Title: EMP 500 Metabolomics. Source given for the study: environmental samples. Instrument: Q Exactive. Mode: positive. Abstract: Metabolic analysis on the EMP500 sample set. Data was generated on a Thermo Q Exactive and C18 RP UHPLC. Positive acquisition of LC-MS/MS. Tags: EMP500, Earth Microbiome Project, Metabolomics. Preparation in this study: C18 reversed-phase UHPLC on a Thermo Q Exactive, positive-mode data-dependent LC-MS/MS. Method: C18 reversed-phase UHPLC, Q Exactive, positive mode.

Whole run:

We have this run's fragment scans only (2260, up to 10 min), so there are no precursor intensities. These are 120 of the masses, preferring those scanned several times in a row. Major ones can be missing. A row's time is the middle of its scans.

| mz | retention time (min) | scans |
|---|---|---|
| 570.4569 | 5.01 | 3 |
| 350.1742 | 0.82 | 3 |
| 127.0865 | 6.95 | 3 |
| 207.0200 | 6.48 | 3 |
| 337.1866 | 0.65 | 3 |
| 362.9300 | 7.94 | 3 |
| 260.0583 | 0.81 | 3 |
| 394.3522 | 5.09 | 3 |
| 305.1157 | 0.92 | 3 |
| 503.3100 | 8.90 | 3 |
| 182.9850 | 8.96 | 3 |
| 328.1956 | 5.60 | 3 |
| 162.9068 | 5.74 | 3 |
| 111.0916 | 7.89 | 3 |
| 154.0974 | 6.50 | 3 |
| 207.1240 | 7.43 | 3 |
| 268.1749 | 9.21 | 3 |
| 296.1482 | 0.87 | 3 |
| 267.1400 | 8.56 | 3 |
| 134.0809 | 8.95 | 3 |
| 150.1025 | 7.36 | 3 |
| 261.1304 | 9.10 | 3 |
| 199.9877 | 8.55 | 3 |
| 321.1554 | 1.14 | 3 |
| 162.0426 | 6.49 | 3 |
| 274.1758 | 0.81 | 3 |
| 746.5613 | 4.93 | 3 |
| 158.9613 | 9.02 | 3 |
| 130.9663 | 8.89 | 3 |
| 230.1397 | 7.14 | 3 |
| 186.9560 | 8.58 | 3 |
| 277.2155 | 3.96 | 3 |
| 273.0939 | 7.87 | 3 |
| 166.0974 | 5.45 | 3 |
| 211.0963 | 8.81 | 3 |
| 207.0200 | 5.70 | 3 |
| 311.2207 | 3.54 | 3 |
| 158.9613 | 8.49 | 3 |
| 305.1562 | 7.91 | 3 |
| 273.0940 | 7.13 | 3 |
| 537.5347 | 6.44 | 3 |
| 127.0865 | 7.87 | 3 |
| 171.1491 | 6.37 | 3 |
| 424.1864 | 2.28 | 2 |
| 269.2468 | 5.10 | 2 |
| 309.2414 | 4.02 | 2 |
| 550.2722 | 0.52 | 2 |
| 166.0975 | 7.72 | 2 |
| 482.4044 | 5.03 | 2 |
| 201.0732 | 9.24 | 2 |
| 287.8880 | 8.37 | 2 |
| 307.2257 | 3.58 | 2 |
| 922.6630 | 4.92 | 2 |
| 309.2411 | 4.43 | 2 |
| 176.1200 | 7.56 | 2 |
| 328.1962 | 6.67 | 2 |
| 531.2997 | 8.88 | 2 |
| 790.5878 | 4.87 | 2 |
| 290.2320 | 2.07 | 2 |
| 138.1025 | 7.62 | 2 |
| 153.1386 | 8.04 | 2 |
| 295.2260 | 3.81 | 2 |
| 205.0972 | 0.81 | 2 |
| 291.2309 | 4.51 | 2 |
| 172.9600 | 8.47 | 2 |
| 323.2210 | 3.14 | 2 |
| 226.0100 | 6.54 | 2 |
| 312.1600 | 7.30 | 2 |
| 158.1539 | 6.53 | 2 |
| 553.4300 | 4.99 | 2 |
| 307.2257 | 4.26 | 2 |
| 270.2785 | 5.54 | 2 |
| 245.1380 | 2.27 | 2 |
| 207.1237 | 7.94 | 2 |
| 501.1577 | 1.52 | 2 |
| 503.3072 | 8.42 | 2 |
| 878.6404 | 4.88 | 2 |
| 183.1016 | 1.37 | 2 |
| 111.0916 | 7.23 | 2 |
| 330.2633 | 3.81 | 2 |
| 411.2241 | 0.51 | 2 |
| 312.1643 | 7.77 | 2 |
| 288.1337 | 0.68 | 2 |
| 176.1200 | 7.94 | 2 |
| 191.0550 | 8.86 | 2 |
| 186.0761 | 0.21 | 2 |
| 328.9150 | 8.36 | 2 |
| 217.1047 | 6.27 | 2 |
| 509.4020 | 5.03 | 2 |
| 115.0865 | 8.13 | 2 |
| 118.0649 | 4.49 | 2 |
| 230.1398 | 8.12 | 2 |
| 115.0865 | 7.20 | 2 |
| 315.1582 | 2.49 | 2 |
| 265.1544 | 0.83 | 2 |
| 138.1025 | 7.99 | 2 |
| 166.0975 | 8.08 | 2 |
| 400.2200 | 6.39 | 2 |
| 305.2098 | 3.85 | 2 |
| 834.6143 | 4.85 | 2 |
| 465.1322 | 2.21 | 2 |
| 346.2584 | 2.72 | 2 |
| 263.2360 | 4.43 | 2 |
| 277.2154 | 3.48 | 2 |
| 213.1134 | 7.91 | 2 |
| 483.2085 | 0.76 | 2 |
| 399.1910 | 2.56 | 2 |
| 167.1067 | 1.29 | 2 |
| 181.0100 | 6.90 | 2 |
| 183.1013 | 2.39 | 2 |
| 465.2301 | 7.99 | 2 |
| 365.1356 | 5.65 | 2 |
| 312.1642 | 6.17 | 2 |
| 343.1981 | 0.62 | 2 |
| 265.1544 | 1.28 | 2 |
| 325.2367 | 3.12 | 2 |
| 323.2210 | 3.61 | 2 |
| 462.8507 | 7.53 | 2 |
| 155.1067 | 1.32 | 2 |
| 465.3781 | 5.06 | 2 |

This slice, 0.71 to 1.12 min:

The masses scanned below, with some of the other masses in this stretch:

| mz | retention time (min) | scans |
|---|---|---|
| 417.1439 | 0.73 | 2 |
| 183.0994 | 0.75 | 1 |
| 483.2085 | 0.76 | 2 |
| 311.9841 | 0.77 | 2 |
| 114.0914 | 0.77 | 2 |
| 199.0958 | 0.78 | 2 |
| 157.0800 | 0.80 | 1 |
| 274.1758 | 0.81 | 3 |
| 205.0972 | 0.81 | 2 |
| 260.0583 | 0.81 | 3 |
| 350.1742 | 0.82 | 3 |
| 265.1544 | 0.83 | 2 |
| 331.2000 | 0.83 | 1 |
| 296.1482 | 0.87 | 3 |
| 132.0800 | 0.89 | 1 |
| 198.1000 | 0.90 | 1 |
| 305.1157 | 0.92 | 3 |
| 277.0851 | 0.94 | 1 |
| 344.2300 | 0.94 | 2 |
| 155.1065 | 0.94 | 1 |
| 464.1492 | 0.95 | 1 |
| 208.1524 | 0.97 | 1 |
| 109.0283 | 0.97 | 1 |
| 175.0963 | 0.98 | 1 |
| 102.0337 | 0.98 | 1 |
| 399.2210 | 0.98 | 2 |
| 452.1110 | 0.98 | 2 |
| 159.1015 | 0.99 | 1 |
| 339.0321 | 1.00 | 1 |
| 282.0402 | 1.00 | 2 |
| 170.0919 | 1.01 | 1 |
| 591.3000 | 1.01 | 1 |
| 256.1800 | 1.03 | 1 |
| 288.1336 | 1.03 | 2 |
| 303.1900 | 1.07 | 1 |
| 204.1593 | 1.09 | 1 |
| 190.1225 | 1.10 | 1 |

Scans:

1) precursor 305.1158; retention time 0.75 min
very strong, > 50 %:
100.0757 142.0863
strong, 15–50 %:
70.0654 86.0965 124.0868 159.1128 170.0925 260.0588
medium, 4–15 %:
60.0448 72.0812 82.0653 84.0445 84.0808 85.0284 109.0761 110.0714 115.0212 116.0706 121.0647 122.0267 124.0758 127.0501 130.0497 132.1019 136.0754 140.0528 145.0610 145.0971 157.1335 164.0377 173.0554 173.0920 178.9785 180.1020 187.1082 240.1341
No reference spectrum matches. Tentative formulas, best first: C12H21N2O5S+, score 0.14. Losses from the precursor: C2H7N to 260.0588. Low-mass fragments fit 173.0920 C7H13N2O3+, 173.0554 C6H9N2O4+, 145.0971 C6H13N2O2+, 130.0497 C5H8NO3+, 127.0501 C5H7N2O2+, 116.0706 C5H10NO2+, 109.0761 C6H9N2+, 86.0965 C5H12N+, 85.0284 C4H5O2+, 84.0808 C5H10N+, 84.0445 C4H6NO+, 82.0653 C5H8N+, 72.0812 C4H10N+, 70.0654 C4H8N+, 60.0448 C2H6NO+. Often a marker: 86.0965 (leucine or isoleucine immonium), 70.0654 (proline immonium); isomers are possible.

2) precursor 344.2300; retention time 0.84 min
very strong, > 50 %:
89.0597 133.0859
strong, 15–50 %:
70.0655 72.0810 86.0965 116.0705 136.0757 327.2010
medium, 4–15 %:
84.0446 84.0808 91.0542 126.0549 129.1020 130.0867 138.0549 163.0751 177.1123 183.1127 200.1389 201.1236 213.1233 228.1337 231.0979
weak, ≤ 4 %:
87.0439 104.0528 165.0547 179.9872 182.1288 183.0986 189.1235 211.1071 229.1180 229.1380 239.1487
Tentative composition C14H34NO8+. Confidence 0.82.
Peak formulas, by exact mass: 327.2010: C14H31O8+ (loss of NH3); 177.1123: C8H17O4+; 163.0751: C10H11O2+; 133.0859: C6H13O3+; 91.0542: C7H7+; 89.0597: C4H9O2+

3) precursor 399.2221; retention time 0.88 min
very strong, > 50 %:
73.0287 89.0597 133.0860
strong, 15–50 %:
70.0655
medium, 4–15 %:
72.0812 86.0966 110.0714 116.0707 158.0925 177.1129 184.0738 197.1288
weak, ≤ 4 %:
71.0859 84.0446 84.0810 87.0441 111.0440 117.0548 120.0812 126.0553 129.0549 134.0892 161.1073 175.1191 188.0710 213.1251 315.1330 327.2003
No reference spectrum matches. No confident formula. Low-mass fragments fit 116.0707 C5H10NO2+, 89.0597 C4H9O2+, 86.0966 C5H12N+, 73.0287 C3H5O2+, 72.0812 C4H10N+, 70.0655 C4H8N+. Often a marker: 89.0597 (polyethylene glycol unit), 70.0655 (proline immonium); isomers are possible.

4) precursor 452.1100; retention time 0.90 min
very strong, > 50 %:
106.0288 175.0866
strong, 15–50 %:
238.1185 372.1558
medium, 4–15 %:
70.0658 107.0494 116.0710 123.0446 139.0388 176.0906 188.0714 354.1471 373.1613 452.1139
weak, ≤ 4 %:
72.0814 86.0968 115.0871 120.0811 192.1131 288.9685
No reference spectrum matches. No confident formula. Low-mass fragments fit 123.0446 C7H7O2+, 107.0494 C7H7O+, 70.0658 C4H8N+.

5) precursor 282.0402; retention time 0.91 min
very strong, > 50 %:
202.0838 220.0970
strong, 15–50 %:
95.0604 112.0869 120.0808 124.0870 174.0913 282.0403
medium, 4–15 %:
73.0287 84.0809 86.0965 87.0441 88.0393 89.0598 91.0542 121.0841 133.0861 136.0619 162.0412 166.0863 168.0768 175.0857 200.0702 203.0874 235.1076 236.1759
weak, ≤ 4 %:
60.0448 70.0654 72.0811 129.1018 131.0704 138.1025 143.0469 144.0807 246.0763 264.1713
Tentative composition C10H13NNaO5S+. Another ion of the same compound would help confirm this.

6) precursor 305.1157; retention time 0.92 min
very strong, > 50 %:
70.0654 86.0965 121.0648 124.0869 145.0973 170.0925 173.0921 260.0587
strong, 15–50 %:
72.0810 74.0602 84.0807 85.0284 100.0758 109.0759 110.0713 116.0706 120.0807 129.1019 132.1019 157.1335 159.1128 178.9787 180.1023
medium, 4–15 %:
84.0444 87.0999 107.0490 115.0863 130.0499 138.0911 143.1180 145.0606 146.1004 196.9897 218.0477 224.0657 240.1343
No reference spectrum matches. No confident formula. Losses from the precursor: C2H7N to 260.0587. Low-mass fragments fit 145.0606 C5H9N2O3+, 130.0499 C5H8NO3+, 120.0807 C8H10N+, 116.0706 C5H10NO2+, 115.0863 C5H11N2O+, 109.0759 C6H9N2+, 86.0965 C5H12N+, 85.0284 C4H5O2+, 84.0807 C5H10N+, 84.0444 C4H6NO+, 74.0602 C3H8NO+, 72.0810 C4H10N+, 70.0654 C4H8N+. Often a marker: 120.0807 (phenylalanine immonium), 86.0965 (leucine or isoleucine immonium), 84.0807 (lysine or pipecolate immonium); isomers are possible.

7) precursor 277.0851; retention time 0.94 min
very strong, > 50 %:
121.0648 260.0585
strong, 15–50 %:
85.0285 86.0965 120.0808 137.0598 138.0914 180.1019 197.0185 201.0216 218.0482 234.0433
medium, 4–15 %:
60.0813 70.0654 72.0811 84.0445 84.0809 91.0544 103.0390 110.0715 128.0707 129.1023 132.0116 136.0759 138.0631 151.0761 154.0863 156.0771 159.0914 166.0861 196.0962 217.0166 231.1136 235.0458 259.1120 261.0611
Tentative composition C10H17N2O5S+. Confidence 0.85.
Peak formulas, by exact mass: 260.0585: C10H14NO5S+ (loss of NH3); 234.0433: C8H12NO5S+ (loss of C2H5N); 218.0482: C8H12NO4S+ (loss of C2H5NO); 217.0166: C8H9O5S+ (loss of C2H8N2); 201.0216: C8H9O4S+ (loss of C2H8N2O); 196.0962: C10H14NO3+ (loss of H3NO2S); 180.1019: C10H14NO2+ (loss of H3NO3S); 166.0861: C9H12NO2+ (loss of CH5NO3S); 154.0863: C8H12NO2+ (loss of C2H5NO3S); 151.0761: C9H11O2+ (loss of CH6N2O3S); 138.0914: C8H12NO+ (loss of C2H5NO4S); 137.0598: C8H9O2+ (loss of C2H8N2O3S); 136.0759: C8H10NO+ (loss of C2H7NO4S); 132.0116: C4H6NO2S+ (loss of C6H11NO3); 129.1023: C6H13N2O+ (loss of C4H4O4S); 128.0707: C6H10NO2+ (loss of C4H7NO3S); 121.0648: C8H9O+ (loss of C2H8N2O4S); 120.0808: C8H10N+ (loss of C2H7NO5S); 103.0390: C4H7O3+ (loss of C6H10N2O2S); 91.0544: C7H7+ (loss of C3H10N2O5S); 86.0965: C5H12N+ (loss of C5H5NO5S); 85.0285: C4H5O2+ (loss of C6H12N2O3S); 84.0809: C5H10N+ (loss of C5H7NO5S); 84.0445: C4H6NO+ (loss of C6H11NO4S); 72.0811: C4H10N+; 70.0654: C4H8N+; 60.0813: C3H10N+

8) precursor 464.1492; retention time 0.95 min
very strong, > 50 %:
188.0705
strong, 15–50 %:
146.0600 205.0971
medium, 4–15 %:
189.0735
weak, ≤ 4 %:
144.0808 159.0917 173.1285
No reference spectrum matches. Tentative formulas, best first: C21H26N3O7S+, score 0.19; C17H26N3O12+, score 0.13.

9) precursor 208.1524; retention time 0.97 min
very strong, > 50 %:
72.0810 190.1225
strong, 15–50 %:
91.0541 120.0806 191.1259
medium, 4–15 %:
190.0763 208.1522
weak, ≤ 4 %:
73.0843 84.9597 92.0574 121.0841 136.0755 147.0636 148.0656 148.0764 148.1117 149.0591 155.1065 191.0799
C12H19N2O+; most likely C12H18N2O as [M+H]+. No structure assigned. Confidence 0.93. Likely class: Benzene and substituted derivatives. The selected precursor is its M+1 isotope peak.

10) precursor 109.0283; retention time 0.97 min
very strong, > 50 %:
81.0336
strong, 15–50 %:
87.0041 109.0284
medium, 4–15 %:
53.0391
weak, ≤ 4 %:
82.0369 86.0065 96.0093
Ion formula C6H5O2+; adduct and structure open. Confidence 1.00.
Peak formulas, by exact mass: 109.0284: precursor; 81.0336: C5H5O+ (loss of CO); 53.0391: C4H5+ (loss of C2O2)
Chance of each structure: 1,4-benzoquinone, O=C1C=CC(=O)C=C1 as [M+H]+ 27%; 5-Hydroxymethyl-2-furancarboxaldehyde, O=Cc1ccc(CO)o1 as [M+H-H2O]+ 10%; 1,2-Benzoquinone, O=C1C=CC=CC1=O as [M+H]+ 6%; something else 57%

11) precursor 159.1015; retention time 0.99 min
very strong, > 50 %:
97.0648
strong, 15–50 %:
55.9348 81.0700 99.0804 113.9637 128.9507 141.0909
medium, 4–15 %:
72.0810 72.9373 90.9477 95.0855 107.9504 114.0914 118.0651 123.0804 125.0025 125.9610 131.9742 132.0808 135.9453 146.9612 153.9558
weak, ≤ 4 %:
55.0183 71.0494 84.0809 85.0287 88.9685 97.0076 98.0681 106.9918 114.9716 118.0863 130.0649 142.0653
C8H15O3+; most likely C8H14O3 as [M+H]+. No structure assigned. Confidence 0.96.
Peak formulas, by exact mass: 141.0909: C8H13O2+ (loss of H2O); 123.0804: C8H11O+ (loss of 2 H2O); 99.0804: C6H11O+ (loss of C2H4O2); 97.0648: C6H9O+ (loss of C2H6O2); 95.0855: C7H11+ (loss of CH2O2 + H2O); 81.0700: C6H9+ (loss of C2H6O3)

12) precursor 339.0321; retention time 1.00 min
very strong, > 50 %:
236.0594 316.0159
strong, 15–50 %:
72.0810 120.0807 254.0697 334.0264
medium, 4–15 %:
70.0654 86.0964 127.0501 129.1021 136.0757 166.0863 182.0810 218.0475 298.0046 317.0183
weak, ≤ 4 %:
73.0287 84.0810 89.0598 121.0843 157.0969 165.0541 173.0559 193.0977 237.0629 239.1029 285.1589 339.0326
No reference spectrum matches. No confident formula. Low-mass fragments fit 127.0501 C5H7N2O2+, 120.0807 C8H10N+, 86.0964 C5H12N+, 72.0810 C4H10N+, 70.0654 C4H8N+. Often a marker: 120.0807 (phenylalanine immonium); isomers are possible.

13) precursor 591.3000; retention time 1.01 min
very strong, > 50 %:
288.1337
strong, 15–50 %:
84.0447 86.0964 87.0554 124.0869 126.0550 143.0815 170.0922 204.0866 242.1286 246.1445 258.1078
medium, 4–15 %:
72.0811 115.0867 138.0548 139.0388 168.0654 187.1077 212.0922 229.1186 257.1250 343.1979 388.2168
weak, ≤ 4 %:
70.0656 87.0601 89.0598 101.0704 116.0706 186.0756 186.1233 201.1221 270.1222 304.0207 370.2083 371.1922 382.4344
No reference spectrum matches. No confident formula. Low-mass fragments fit 143.0815 C6H11N2O2+, 115.0867 C5H11N2O+, 87.0554 C3H7N2O+, 86.0964 C5H12N+, 84.0447 C4H6NO+, 72.0811 C4H10N+. Often a marker: 86.0964 (leucine or isoleucine immonium), 84.0447 (glutamate or glutamine fragment); isomers are possible.

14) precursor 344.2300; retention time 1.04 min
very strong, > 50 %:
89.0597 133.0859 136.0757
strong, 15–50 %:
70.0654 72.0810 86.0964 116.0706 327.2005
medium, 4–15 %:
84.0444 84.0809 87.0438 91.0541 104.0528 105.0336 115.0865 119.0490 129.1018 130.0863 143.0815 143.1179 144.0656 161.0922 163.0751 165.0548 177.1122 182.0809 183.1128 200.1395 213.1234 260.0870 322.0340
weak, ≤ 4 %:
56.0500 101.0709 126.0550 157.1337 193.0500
Tentative composition C14H34NO8+. Confidence 0.57.
Peak formulas, by exact mass: 327.2005: C14H31O8+ (loss of NH3); 182.0809: C9H12NO3+; 177.1122: C8H17O4+; 165.0548: C9H9O3+; 163.0751: C10H11O2+; 133.0859: C6H13O3+; 119.0490: C8H7O+; 105.0336: C7H5O+; 91.0541: C7H7+; 89.0597: C4H9O2+; 87.0438: C4H7O2+

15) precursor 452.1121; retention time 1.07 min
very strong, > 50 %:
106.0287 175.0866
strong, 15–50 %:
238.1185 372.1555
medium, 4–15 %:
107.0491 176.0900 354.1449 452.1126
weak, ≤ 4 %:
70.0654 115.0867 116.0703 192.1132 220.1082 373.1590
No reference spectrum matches. Tentative formulas, best first: C19H22N3O8S+, score 0.46. Losses from the precursor: SO3 to 372.1555.

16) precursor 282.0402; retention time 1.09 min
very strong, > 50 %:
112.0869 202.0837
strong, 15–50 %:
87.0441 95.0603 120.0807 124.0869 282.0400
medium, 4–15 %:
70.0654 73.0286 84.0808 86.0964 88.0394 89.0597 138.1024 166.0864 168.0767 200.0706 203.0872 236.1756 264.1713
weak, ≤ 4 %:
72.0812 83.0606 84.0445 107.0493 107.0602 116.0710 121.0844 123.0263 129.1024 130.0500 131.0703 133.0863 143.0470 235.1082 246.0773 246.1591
Tentatively [4-(2-acetamidoethyl)phenyl] hydrogen sulfate, CC(=O)NCCc1ccc(OS(=O)(=O)O)cc1 (C10H13NO5S, [M+Na]+). Confidence 0.65. Likely class: Organic sulfuric acids and derivatives. Another ion of the same compound would help confirm this.
Peak formulas, by exact mass: 282.0400: precursor; 202.0837: C10H13NNaO2+ (loss of SO3); 166.0864: C9H12NO2+ (loss of CHNaO3S); 120.0807: C8H10N+ (loss of C2H3NaO5S); 89.0597: C4H9O2+ (loss of C6H4NNaO3S); 88.0394: C3H6NO2+ (loss of C7H7NaO3S); 87.0441: C4H7O2+ (loss of C6H6NNaO3S); 84.0808: C5H10N+ (loss of C5H3NaO5S); 73.0286: C3H5O2+; 70.0654: C4H8N+

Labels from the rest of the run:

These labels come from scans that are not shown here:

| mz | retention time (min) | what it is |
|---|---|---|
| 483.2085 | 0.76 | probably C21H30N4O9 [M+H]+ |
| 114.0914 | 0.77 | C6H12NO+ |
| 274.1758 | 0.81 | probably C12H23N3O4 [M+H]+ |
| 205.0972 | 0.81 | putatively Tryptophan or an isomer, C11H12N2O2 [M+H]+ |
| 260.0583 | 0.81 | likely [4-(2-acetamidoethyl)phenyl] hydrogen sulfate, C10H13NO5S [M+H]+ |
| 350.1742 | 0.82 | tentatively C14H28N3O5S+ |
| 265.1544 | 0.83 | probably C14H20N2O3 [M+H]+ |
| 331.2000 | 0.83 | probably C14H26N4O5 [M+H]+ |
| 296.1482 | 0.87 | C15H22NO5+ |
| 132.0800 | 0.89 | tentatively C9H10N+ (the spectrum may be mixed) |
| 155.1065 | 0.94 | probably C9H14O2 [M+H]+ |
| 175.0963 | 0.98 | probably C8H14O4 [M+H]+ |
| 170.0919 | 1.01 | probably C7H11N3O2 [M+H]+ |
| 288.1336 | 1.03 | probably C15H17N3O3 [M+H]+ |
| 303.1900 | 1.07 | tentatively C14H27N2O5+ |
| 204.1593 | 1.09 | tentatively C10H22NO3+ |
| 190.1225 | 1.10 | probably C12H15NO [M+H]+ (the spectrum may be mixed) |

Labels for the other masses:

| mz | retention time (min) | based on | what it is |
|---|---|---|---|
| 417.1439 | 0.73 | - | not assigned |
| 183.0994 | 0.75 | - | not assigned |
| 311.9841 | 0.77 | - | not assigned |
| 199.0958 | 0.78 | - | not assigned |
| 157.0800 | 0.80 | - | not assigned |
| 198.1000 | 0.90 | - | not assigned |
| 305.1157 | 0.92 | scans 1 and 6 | not assigned |
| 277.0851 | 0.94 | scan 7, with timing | probably [M+NH4]+ of the molecule that gives 282.0402 (C10H13NO5S) |
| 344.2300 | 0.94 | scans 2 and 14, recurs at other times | tentatively C14H34NO8+ (perhaps background, or a peak's tail) |
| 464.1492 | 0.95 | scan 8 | not assigned |
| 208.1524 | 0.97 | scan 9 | perhaps an isotope peak of C12H19N2O+ |
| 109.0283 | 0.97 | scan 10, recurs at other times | C6H5O2+ (perhaps background, or a peak's tail) |
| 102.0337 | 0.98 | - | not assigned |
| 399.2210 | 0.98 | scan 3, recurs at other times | not assigned (perhaps background, or a peak's tail) |
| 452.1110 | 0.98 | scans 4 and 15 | not assigned |
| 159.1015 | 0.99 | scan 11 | probably C8H14O3 [M+H]+ |
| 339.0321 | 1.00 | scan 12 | not assigned |
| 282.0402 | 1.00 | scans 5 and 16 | tentatively [4-(2-acetamidoethyl)phenyl] hydrogen sulfate, C10H13NO5S [M+Na]+ |
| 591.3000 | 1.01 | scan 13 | not assigned |
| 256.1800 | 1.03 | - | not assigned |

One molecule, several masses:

- At 1.00 min, 2 masses probably come from one molecule, tentatively [4-(2-acetamidoethyl)phenyl] hydrogen sulfate (C10H13NO5S): 282.0402 [M+Na]+ and 277.0851 [M+NH4]+.